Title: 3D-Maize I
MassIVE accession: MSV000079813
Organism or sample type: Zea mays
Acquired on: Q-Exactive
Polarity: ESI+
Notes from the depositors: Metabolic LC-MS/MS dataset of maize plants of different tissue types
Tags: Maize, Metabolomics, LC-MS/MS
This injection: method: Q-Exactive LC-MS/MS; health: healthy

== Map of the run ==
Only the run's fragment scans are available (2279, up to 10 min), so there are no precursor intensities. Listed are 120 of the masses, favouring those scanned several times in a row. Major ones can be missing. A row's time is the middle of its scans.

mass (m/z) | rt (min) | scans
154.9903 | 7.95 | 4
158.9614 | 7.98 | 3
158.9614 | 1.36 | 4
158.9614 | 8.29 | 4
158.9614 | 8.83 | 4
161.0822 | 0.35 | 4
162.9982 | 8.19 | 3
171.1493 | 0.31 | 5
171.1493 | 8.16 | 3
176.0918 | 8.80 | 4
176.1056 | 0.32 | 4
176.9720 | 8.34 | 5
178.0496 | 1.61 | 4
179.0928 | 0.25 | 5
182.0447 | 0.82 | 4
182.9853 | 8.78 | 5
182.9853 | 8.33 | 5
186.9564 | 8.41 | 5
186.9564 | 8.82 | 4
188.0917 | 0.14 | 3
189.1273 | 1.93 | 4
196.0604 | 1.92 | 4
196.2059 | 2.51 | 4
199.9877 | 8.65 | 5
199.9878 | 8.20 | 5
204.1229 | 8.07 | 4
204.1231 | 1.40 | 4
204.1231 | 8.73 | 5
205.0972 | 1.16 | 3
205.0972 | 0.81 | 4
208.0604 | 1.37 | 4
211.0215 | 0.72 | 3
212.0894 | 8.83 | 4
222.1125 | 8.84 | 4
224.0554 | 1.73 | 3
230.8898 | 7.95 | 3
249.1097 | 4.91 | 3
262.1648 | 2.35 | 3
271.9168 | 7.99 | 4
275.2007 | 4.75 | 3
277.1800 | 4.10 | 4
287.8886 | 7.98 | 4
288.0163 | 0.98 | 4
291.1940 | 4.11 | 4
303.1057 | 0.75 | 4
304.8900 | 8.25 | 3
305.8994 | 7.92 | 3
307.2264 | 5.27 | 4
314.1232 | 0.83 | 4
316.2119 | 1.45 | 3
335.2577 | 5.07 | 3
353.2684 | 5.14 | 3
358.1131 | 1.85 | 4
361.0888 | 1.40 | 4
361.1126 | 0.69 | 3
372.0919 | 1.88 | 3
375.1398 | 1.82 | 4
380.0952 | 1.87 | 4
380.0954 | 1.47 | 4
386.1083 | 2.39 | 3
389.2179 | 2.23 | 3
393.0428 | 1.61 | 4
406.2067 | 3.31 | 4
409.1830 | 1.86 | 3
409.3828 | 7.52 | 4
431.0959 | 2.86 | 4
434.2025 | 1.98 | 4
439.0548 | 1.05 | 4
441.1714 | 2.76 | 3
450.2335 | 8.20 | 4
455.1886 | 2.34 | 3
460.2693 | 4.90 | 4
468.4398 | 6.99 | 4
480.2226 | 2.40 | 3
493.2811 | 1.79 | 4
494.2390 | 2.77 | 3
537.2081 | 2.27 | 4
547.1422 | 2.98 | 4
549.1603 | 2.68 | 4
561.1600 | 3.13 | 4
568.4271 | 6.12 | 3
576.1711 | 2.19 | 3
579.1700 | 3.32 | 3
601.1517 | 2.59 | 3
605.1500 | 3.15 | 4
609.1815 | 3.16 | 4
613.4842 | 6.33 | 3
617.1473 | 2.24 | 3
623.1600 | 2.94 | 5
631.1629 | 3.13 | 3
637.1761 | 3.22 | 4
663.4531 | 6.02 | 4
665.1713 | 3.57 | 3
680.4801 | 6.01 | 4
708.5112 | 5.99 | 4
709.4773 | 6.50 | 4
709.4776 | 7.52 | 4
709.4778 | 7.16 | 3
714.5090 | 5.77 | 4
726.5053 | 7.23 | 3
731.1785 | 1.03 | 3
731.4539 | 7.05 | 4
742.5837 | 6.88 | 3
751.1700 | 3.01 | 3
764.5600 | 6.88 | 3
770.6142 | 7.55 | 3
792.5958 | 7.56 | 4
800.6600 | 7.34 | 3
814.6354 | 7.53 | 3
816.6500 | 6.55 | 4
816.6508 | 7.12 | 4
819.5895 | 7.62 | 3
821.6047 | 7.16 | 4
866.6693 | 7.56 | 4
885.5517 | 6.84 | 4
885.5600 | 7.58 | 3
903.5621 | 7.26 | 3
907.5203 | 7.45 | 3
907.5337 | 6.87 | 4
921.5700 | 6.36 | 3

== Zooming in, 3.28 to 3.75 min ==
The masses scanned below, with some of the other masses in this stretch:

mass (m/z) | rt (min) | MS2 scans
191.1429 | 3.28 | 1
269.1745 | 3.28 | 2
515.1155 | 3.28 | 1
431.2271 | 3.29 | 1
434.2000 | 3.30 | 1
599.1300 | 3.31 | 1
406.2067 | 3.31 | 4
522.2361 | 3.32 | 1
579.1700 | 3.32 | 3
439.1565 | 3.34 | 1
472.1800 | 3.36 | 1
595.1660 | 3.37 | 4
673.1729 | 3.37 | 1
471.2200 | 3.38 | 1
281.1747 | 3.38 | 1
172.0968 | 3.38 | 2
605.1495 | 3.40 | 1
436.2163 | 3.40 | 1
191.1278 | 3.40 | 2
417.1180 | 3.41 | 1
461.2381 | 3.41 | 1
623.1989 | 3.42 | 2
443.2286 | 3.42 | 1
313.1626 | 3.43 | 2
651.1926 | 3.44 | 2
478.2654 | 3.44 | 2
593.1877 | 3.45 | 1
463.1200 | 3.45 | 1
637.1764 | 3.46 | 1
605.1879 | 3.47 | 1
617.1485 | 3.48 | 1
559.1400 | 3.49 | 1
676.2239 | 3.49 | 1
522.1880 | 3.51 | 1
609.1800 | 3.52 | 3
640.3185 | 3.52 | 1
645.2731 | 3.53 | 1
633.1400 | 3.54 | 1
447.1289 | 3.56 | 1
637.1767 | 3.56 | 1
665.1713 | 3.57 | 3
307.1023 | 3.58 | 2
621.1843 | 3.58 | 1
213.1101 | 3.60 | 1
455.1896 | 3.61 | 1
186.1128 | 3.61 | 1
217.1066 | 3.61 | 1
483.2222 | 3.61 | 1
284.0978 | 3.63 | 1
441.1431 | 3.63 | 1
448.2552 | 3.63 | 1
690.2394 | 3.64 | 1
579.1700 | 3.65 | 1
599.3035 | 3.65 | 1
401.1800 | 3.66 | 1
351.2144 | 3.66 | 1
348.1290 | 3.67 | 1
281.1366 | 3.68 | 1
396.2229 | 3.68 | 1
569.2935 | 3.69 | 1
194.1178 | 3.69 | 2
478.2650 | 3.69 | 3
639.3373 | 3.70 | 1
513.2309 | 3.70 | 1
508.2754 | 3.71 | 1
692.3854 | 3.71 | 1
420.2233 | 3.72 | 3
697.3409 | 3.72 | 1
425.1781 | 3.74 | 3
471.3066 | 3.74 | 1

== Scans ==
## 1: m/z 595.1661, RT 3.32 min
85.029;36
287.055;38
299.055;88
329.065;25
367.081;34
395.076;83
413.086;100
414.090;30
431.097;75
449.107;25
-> Ion formula C27H31O15+; adduct and structure open. Estimated probability 1.00.
Annotated peaks:
  449.107 C21H21O11+
  431.097 C21H19O10+
  413.086 C21H17O9+
  367.081 C20H15O7+
  329.065 C17H13O7+
  299.055 C16H11O6+
  287.055 C15H11O6+
  85.029 C4H5O2+

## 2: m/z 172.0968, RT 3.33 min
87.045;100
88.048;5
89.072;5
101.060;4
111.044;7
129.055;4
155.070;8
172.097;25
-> Ion formula C8H14NO3+; adduct and structure open. Estimated probability 0.99.
Annotated peaks:
  172.097 C8H14NO3+ (precursor)
  155.070 C8H11O3+
  129.055 C6H9O3+
  111.044 C6H7O2+
  101.060 C5H9O2+
  87.045 C4H7O2+

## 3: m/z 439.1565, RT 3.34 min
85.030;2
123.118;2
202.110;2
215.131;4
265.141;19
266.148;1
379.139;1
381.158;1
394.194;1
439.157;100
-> Tentative composition C19H28NaO10+. Estimated probability 0.61.
Annotated peaks:
  439.157 C19H28NaO10+ (precursor)
  265.141 C13H22NaO4+

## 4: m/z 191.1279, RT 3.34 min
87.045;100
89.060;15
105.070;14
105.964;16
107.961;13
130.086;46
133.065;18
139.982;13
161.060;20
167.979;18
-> C9H19O4+; most likely C9H18O4 as [M+H]+. No structure assigned. Some main peaks are unassigned, so the spectrum may be mixed.

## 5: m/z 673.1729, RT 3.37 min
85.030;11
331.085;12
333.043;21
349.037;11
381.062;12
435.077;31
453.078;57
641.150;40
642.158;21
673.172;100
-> C30H34NaO16+; most likely C30H34O16 as [M+Na]+. No structure assigned. Estimated probability 0.97.
Annotated peaks:
  673.172 C30H34NaO16+ (precursor)
  642.158 C29H31NaO15+•
  641.150 C29H30NaO15+
  381.062 C20H13O8+
  349.037 C10H14NaO12+
  333.043 C10H14NaO11+

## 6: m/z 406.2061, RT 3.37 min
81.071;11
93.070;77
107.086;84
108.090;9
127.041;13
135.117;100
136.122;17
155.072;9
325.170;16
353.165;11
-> C18H32NO9+; most likely C18H28O9 as [M+NH4]+. No structure assigned. Estimated probability 0.90.
Annotated peaks:
  135.117 C10H15+
  107.086 C8H11+
  93.070 C7H9+

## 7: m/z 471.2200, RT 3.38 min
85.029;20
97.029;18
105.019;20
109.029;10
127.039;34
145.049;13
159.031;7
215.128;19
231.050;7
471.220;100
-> Tentative composition C21H36NaO10+. Estimated probability 0.51.
Annotated peaks:
  471.220 C21H36NaO10+ (precursor)
  231.050 C9H11O7+
  215.128 C11H19O4+
  145.049 C6H9O4+
  127.039 C6H7O3+
  109.029 C6H5O2+
  105.019 C3H5O4+
  97.029 C5H5O2+
  85.029 C4H5O2+

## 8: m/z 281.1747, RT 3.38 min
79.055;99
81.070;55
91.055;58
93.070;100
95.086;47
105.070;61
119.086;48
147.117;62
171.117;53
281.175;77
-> Ion formula C16H25O4+; adduct and structure open. Estimated probability 1.00.
Annotated peaks:
  281.175 C16H25O4+ (precursor)
  171.117 C13H15+
  147.117 C11H15+
  119.086 C9H11+
  105.070 C8H9+
  95.086 C7H11+
  93.070 C7H9+
  91.055 C7H7+
  81.070 C6H9+
  79.055 C6H7+

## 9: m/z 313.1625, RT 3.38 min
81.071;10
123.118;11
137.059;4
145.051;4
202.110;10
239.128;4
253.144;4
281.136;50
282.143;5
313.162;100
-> Tentative composition C14H26NaO6+. Estimated probability 0.51.
Annotated peaks:
  313.162 C14H26NaO6+ (precursor)
  281.136 C13H22NaO5+
  253.144 C14H21O4+
  239.128 C13H19O4+
  145.051 C6H9O4+

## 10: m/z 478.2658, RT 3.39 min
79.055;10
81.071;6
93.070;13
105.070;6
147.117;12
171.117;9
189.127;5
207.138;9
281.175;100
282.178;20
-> C22H40NO10+; most likely C22H36O10 as [M+NH4]+. No structure assigned. Estimated probability 0.98.
Annotated peaks:
  281.175 C16H25O4+
  207.138 C13H19O2+
  189.127 C13H17O+
  171.117 C13H15+
  147.117 C11H15+
  105.070 C8H9+
  93.070 C7H9+
  81.071 C6H9+
  79.055 C6H7+

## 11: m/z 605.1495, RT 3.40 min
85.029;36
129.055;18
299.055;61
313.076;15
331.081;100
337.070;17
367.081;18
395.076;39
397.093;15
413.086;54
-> Tentative composition C28H29O15+. Estimated probability 0.78.
Annotated peaks:
  413.086 C21H17O9+
  397.093 C21H17O8+
  395.076 C21H15O8+
  367.081 C20H15O7+
  337.070 C19H13O6+
  331.081 C17H15O7+
  313.076 C10H17O11+
  299.055 C16H11O6+
  129.055 C6H9O3+
  85.029 C4H5O2+

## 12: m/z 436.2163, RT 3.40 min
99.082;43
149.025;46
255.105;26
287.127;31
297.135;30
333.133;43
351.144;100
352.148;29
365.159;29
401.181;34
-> Tentative composition C19H34NO10+. A better scan would help confirm this.

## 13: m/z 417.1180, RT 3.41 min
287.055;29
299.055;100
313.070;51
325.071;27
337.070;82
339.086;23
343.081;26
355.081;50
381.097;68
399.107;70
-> Tentatively CC1OC(c2c(O)cc(O)c3c(=O)cc(-c4ccc(O)c(O)c4)oc23)CC(O)C1O or a related isomer (C21H20O9, [M+H]+). Estimated probability 0.51. Class: Flavonoids.
Annotated peaks:
  399.107 C21H19O8+
  381.097 C21H17O7+
  355.081 C19H15O7+
  343.081 C18H15O7+
  339.086 C19H15O6+
  337.070 C19H13O6+
  325.071 C18H13O6+
  313.070 C17H13O6+
  299.055 C16H11O6+
  287.055 C15H11O6+
Ranked candidates for C21H20O9 [M+H]+:
  CC1OC(c2c(O)cc(O)c3c(=O)cc(-c4ccc(O)c(O)c4)oc23)CC(O)C1O, p=0.06
  CC1OC(c2c(O)cc3oc(-c4ccc(O)c(O)c4)cc(=O)c3c2O)CC(O)C1O, p=0.04
  something else, p=0.90

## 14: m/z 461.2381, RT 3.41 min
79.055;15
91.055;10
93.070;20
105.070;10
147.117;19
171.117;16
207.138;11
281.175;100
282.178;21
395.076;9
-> Appears at about the same time as scan 10, and the two masses fit one molecule, C22H36O10, as [M+NH4]+ there and [M+H]+ here. That would make the ion C22H37O10+.
Annotated peaks:
  281.175 C16H25O4+
  207.138 C13H19O2+
  171.117 C13H15+
  147.117 C11H15+
  105.070 C8H9+
  93.070 C7H9+
  91.055 C7H7+
  79.055 C6H7+

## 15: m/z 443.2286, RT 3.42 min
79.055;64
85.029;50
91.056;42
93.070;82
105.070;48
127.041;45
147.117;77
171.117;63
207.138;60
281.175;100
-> Ion formula C22H35O9+; adduct and structure open. Estimated probability 0.98.
Annotated peaks:
  281.175 C16H25O4+
  207.138 C13H19O2+
  171.117 C13H15+
  147.117 C11H15+
  105.070 C8H9+
  93.070 C7H9+
  85.029 C4H5O2+
  79.055 C6H7+

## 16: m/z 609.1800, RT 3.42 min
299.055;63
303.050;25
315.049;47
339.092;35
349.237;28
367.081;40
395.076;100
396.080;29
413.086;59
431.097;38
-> Ion formula C28H33O15+; adduct and structure open. Estimated probability 0.99. Class: Flavonoids.
Annotated peaks:
  431.097 C21H19O10+
  413.086 C21H17O9+
  367.081 C20H15O7+
  339.092 C12H19O11+
  315.049 C16H11O7+
  303.050 C15H11O7+
  299.055 C16H11O6+

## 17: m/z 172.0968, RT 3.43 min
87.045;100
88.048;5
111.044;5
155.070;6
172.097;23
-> Ion formula C8H14NO3+; adduct and structure open. Estimated probability 0.99.
Annotated peaks:
  172.097 C8H14NO3+ (precursor)
  155.070 C8H11O3+
  111.044 C6H7O2+
  87.045 C4H7O2+

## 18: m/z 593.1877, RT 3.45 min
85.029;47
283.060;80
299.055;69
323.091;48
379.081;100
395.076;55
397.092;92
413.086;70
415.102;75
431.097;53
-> C28H33O14+; most likely C28H32O14 as [M+H]+. No structure assigned. Estimated probability 0.94.
Annotated peaks:
  431.097 C21H19O10+
  415.102 C21H19O9+
  413.086 C21H17O9+
  397.092 C21H17O8+
  323.091 C19H15O5+
  299.055 C16H11O6+
  283.060 C16H11O5+
  85.029 C4H5O2+

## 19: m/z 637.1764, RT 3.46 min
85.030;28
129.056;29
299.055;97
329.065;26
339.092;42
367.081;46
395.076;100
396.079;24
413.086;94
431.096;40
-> C29H33O16+; most likely C29H32O16 as [M+H]+. No structure assigned. Estimated probability 0.99.
Annotated peaks:
  431.096 C21H19O10+
  413.086 C21H17O9+
  395.076 C21H15O8+
  367.081 C20H15O7+
  339.092 C12H19O11+
  299.055 C16H11O6+

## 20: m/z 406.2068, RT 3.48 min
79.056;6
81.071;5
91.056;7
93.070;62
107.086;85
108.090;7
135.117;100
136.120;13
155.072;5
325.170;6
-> C18H32NO9+; most likely C18H28O9 as [M+NH4]+. No structure assigned. Estimated probability 0.91.
Annotated peaks:
  135.117 C10H15+
  107.086 C8H11+
  93.070 C7H9+

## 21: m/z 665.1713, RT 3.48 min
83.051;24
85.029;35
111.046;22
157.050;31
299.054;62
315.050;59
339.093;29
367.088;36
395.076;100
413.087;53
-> C30H33O17+; most likely C30H32O17 as [M+H]+. No structure assigned. Estimated probability 0.97.
Annotated peaks:
  413.087 C21H17O9+
  395.076 C21H15O8+
  367.088 C13H19O12+
  339.093 C12H19O11+
  315.050 C16H11O7+
  299.054 C16H11O6+
  157.050 C7H9O4+
  85.029 C4H5O2+

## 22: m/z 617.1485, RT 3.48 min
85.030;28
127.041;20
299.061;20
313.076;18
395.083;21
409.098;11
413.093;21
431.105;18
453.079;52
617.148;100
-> Tentatively 2''-O-rhamnosylisoorietin, CC1OC(OC2C(c3c(O)cc4oc(-c5ccc(O)c(O)c5)cc(=O)c4c3O)OC(CO)C(O)C2O)C(O)C(O)C1O or a related isomer (C27H30O15, [M+Na]+). Estimated probability 0.67.
Annotated peaks:
  617.148 C27H30NaO15+ (precursor)
  453.079 C21H18NaO10+
  431.105 C14H23O15+
  413.093 C14H21O14+
  395.083 C14H19O13+
  299.061 C9H15O11+

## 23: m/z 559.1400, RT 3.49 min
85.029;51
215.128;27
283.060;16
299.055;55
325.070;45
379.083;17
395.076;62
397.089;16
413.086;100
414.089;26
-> Neutral losses: C6H10O5 to 397.089. Low-mass fragments fit 85.029 C4H5O2+. Formula: undetermined. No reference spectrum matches.

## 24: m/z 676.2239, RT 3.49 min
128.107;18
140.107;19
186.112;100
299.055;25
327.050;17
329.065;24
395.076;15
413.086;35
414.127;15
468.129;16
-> Tentative composition C32H38NO15+. Estimated probability 0.56.
Annotated peaks:
  468.129 C24H22NO9+
  413.086 C21H17O9+
  395.076 C21H15O8+
  329.065 C17H13O7+
  327.050 C17H11O7+
  299.055 C16H11O6+
  186.112 C9H16NO3+
  140.107 C8H14NO+
  128.107 C7H14NO+

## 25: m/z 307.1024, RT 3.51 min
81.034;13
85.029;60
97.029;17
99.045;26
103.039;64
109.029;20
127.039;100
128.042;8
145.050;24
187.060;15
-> Ion formula C12H19O9+; adduct and structure open. Estimated probability 1.00.
Annotated peaks:
  187.060 C8H11O5+
  145.050 C6H9O4+
  127.039 C6H7O3+
  109.029 C6H5O2+
  103.039 C4H7O3+
  99.045 C5H7O2+
  97.029 C5H5O2+
  85.029 C4H5O2+
  81.034 C5H5O+

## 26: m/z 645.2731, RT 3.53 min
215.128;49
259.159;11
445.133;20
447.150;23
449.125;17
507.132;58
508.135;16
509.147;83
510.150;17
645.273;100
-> C28H46NaO15+; most likely C28H46O15 as [M+Na]+. No structure assigned. Estimated probability 0.92. Class: Saccharolipids.
Annotated peaks:
  645.273 C28H46NaO15+ (precursor)
  509.147 C18H30NaO15+
  507.132 C18H28NaO15+
  445.133 C17H26NaO12+
  215.128 C11H19O4+

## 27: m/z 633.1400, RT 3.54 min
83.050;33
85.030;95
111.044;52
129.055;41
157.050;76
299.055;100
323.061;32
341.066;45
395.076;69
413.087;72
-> Low-mass fragments fit 129.055 C6H9O3+, 111.044 C6H7O2+, 83.050 C5H7O+. Formula: undetermined. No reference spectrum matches.

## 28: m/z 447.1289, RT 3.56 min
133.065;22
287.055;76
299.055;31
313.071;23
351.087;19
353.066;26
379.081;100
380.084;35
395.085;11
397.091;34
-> C22H23O10+; most likely C22H22O10 as [M+H]+. No structure assigned. Estimated probability 0.91.
Annotated peaks:
  397.091 C21H17O8+
  379.081 C21H15O7+
  353.066 C19H13O7+
  351.087 C20H15O6+
  313.071 C17H13O6+
  299.055 C16H11O6+
  287.055 C15H11O6+
  133.065 C9H9O+

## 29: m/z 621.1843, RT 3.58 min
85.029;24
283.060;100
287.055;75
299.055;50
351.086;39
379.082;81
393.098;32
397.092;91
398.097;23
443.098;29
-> Low-mass fragments fit 85.029 C4H5O2+. Formula: undetermined. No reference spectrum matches. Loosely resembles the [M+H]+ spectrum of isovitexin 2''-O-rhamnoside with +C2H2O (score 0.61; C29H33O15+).

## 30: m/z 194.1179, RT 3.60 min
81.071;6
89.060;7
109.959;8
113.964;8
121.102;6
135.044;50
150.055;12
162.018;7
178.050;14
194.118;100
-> C11H16NO2+; most likely C11H15NO2 as [M+H]+. No structure assigned. Estimated probability 0.84.
Annotated peaks:
  194.118 C11H16NO2+ (precursor)
  150.055 C8H8NO2+
  135.044 C8H7O2+
  121.102 C9H13+
Ranked candidates for C11H15NO2 [M+H]+:
  1,3-Benzodioxolylbutanamine, CCC(N)Cc1ccc2c(c1)OCO2, p=0.06
  CNC(C)Cc1cccc(C(=O)O)c1 (in silico), p=0.05
  something else, p=0.89

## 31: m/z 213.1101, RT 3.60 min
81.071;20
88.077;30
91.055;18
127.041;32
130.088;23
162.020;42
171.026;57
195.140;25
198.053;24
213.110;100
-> Formula: undetermined. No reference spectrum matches.

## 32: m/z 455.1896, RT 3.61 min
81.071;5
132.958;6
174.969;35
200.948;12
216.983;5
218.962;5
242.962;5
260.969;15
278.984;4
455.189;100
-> Tentative composition C20H32NaO10+. Another ion of the same compound would help confirm this.

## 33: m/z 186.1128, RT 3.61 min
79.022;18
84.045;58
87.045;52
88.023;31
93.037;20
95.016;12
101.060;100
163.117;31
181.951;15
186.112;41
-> Tentative composition C9H16NO3+. Estimated probability 0.78.
Annotated peaks:
  186.112 C9H16NO3+ (precursor)
  101.060 C5H9O2+
  87.045 C4H7O2+
  84.045 C4H6NO+

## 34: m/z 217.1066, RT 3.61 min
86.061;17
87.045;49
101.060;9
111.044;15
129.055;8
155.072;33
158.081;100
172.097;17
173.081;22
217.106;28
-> Tentative composition C9H14N4NaO+. This spectrum alone may not be enough to confirm it. Estimated probability 0.57.
Annotated peaks:
  217.106 C9H14N4NaO+ (precursor)
  173.081 C7H10N4Na+
  158.081 C8H11N2Na+•
  86.061 C4H8NO+
Ranked candidates for C9H14N4O [M+Na]+:
  Azimexon, CC(C)(N1CC1C#N)N1CC1C(N)=O, p=0.42
  something else, p=0.58

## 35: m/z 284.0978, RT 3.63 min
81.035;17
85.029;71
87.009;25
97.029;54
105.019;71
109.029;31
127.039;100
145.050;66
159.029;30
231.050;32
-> C9H18NO9+; most likely C9H14O9 as [M+NH4]+. No structure assigned. Estimated probability 0.94.
Annotated peaks:
  231.050 C9H11O7+
  159.029 C6H7O5+
  145.050 C6H9O4+
  127.039 C6H7O3+
  109.029 C6H5O2+
  105.019 C3H5O4+
  97.029 C5H5O2+
  85.029 C4H5O2+
Ranked candidates for C9H14O9 [M+NH4]+:
  O=C(O)CC(=O)OCC1OC(O)C(O)C(O)C1O, p=0.38
  something else, p=0.62

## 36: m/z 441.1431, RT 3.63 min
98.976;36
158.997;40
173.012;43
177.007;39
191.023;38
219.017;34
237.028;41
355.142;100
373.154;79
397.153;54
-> Neutral losses: CO2 to 397.153, C3H2O3 to 355.142. Formula: undetermined. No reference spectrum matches.

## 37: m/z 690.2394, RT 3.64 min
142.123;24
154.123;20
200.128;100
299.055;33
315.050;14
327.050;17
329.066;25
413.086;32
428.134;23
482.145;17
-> Candidate ion formulas, none certain: C33H40NO15+ 0.57. Assuming C33H40NO15+: assigned product ions: 482.145 C25H24NO9+, 428.134 C22H22NO8+, 413.086 C21H17O9+, 329.066 C17H13O7+, 327.050 C17H11O7+, 315.050 C16H11O7+, 299.055 C16H11O6+, 200.128 C10H18NO3+, 154.123 C9H16NO+. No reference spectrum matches.

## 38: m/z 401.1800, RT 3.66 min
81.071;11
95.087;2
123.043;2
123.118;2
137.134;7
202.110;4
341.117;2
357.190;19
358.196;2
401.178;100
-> Tentative composition C17H30NaO9+. A better scan would help confirm this.

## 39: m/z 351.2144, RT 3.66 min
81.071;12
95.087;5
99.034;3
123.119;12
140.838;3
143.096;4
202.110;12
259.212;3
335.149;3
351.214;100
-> Tentative composition C18H32NaO5+. Another ion of the same compound would help confirm this.

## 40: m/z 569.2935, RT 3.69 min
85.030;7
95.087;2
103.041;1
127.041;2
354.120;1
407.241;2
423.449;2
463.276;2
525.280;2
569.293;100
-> Tentative composition C27H46NaO11+. Another ion of the same compound would help confirm this.

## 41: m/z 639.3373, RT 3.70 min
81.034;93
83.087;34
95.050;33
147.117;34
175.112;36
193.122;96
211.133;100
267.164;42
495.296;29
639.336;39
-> Low-mass fragments fit 147.117 C11H15+, 95.050 C6H7O+, 81.034 C5H5O+. Formula: undetermined. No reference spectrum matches.

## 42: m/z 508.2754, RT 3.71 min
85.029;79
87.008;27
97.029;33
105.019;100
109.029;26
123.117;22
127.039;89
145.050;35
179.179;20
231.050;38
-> C23H42NO11+; most likely C23H38O11 as [M+NH4]+. No structure assigned. Estimated probability 0.90.
Annotated peaks:
  231.050 C9H11O7+
  179.179 C13H23+
  145.050 C6H9O4+
  127.039 C6H7O3+
  123.117 C9H15+
  109.029 C6H5O2+
  105.019 C3H5O4+
  97.029 C5H5O2+
  87.008 C3H3O3+
  85.029 C4H5O2+

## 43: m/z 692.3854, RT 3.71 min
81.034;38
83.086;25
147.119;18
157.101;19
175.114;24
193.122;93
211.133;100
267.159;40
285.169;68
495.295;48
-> Probably MGDG 24:4;O4, C33H54O14, as [M+NH4]+. Estimated probability 0.73.
Annotated peaks:
  495.295 C27H43O8+
  285.169 C15H25O5+
  267.159 C15H23O4+
  211.133 C12H19O3+
  193.122 C12H17O2+
  157.101 C12H13+
  83.086 C6H11+
  81.034 C5H5O+

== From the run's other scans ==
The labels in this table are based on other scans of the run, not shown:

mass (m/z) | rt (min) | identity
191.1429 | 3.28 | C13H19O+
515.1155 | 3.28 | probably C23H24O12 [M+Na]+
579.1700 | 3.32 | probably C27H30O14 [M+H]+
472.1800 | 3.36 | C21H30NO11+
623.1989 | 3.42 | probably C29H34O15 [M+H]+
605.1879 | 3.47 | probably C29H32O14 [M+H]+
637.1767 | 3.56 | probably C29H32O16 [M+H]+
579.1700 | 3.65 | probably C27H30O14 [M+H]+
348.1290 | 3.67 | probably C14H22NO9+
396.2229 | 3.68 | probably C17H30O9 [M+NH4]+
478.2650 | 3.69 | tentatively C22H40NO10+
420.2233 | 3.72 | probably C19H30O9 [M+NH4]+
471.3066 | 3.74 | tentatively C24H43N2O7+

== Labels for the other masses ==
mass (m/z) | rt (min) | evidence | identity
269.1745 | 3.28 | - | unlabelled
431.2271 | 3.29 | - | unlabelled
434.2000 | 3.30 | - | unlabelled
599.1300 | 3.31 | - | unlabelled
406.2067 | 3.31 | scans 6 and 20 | probably C18H28O9 [M+NH4]+
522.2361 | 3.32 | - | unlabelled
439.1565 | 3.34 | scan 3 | tentatively C19H28NaO10+
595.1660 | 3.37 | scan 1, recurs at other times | C27H31O15+ (perhaps background, or a peak's tail)
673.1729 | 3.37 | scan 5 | probably C30H34O16 [M+Na]+
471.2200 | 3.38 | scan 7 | tentatively C21H36NaO10+
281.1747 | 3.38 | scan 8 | C16H25O4+
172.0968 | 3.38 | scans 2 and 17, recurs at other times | C8H14NO3+ (perhaps background, or a peak's tail)
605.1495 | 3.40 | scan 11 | tentatively C28H29O15+
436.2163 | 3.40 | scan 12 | tentatively C19H34NO10+
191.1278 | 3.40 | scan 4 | probably C9H18O4 [M+H]+ (the spectrum may be mixed)
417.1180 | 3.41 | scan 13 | tentatively CC1OC(c2c(O)cc(O)c3c(=O)cc(-c4ccc(O)c(O)c4)oc23)CC(O)C1O or an isomer, C21H20O9 [M+H]+
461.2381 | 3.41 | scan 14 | probably C22H36O10 [M+H]+
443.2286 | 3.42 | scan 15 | C22H35O9+
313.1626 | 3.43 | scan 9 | tentatively C14H26NaO6+
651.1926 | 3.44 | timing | probably [M+H]+ of the molecule that gives 673.1729 (C30H34O16)
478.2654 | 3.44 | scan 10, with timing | probably [M+NH4]+ of the molecule that gives 461.2381 (C22H36O10)
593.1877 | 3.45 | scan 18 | probably C28H32O14 [M+H]+
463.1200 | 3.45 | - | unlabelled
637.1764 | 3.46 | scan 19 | probably C29H32O16 [M+H]+
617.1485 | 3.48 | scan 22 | tentatively 2''-O-rhamnosylisoorietin or an isomer, C27H30O15 [M+Na]+
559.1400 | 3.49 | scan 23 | unlabelled
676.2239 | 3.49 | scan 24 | tentatively C32H38NO15+
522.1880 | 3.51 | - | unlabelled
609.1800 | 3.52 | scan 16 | C28H33O15+
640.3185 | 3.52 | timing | probably [M+NH4]+ of the molecule that gives 645.2731 (C28H46O15)
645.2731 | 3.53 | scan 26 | probably C28H46O15 [M+Na]+
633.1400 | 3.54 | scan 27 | unlabelled
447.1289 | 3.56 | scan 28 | probably C22H22O10 [M+H]+
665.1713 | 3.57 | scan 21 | probably C30H32O17 [M+H]+
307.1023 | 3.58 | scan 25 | C12H19O9+
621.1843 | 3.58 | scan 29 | unlabelled
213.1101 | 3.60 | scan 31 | unlabelled
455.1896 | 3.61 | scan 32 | tentatively C20H32NaO10+
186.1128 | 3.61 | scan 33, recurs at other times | tentatively C9H16NO3+ (perhaps background, or a peak's tail)
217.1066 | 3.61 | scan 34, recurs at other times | tentatively C9H14N4NaO+ (perhaps background, or a peak's tail)
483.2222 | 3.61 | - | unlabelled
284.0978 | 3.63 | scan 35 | probably C9H14O9 [M+NH4]+
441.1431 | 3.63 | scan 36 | unlabelled
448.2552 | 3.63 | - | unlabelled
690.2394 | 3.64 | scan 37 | unlabelled
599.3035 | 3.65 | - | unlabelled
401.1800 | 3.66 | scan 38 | tentatively C17H30NaO9+
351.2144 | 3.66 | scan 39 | tentatively C18H32NaO5+
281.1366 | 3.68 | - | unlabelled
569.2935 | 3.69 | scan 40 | tentatively C27H46NaO11+
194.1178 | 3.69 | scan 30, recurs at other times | probably C11H15NO2 [M+H]+ (perhaps background, or a peak's tail)
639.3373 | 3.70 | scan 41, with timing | probably [M+H-2H2O]+ of the molecule that gives 692.3854 (likely MGDG 24:4;O4)
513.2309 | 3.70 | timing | probably [M+Na]+ of the molecule that gives 508.2754 (C23H38O11)
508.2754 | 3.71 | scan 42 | probably C23H38O11 [M+NH4]+
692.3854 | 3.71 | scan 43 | likely MGDG 24:4;O4, C33H54O14 [M+NH4]+
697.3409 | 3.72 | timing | probably [M+Na]+ of the molecule that gives 692.3854 (likely MGDG 24:4;O4)
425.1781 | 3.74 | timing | probably [M+Na]+ of the molecule that gives 420.2233 (C19H30O9)

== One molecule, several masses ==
- At 3.37 min, 2 masses probably come from one molecule, C30H34O16: 673.1729 [M+Na]+ and 651.1926 [M+H]+.
- At 3.41 min, 2 masses probably come from one molecule, C22H36O10: 461.2381 [M+H]+ and 478.2654 [M+NH4]+.
- At 3.53 min, 2 masses probably come from one molecule, C28H46O15: 645.2731 [M+Na]+ and 640.3185 [M+NH4]+.
- At 3.71 min, 2 masses probably come from one molecule, C23H38O11: 508.2754 [M+NH4]+ and 513.2309 [M+Na]+.
- At 3.71 min, 3 masses probably come from one molecule, likely MGDG 24:4;O4 (C33H54O14): 692.3854 [M+NH4]+, 697.3409 [M+Na]+ and 639.3373 [M+H-2H2O]+.
- At 3.72 min, 2 masses probably come from one molecule, C19H30O9: 420.2233 [M+NH4]+ and 425.1781 [M+Na]+.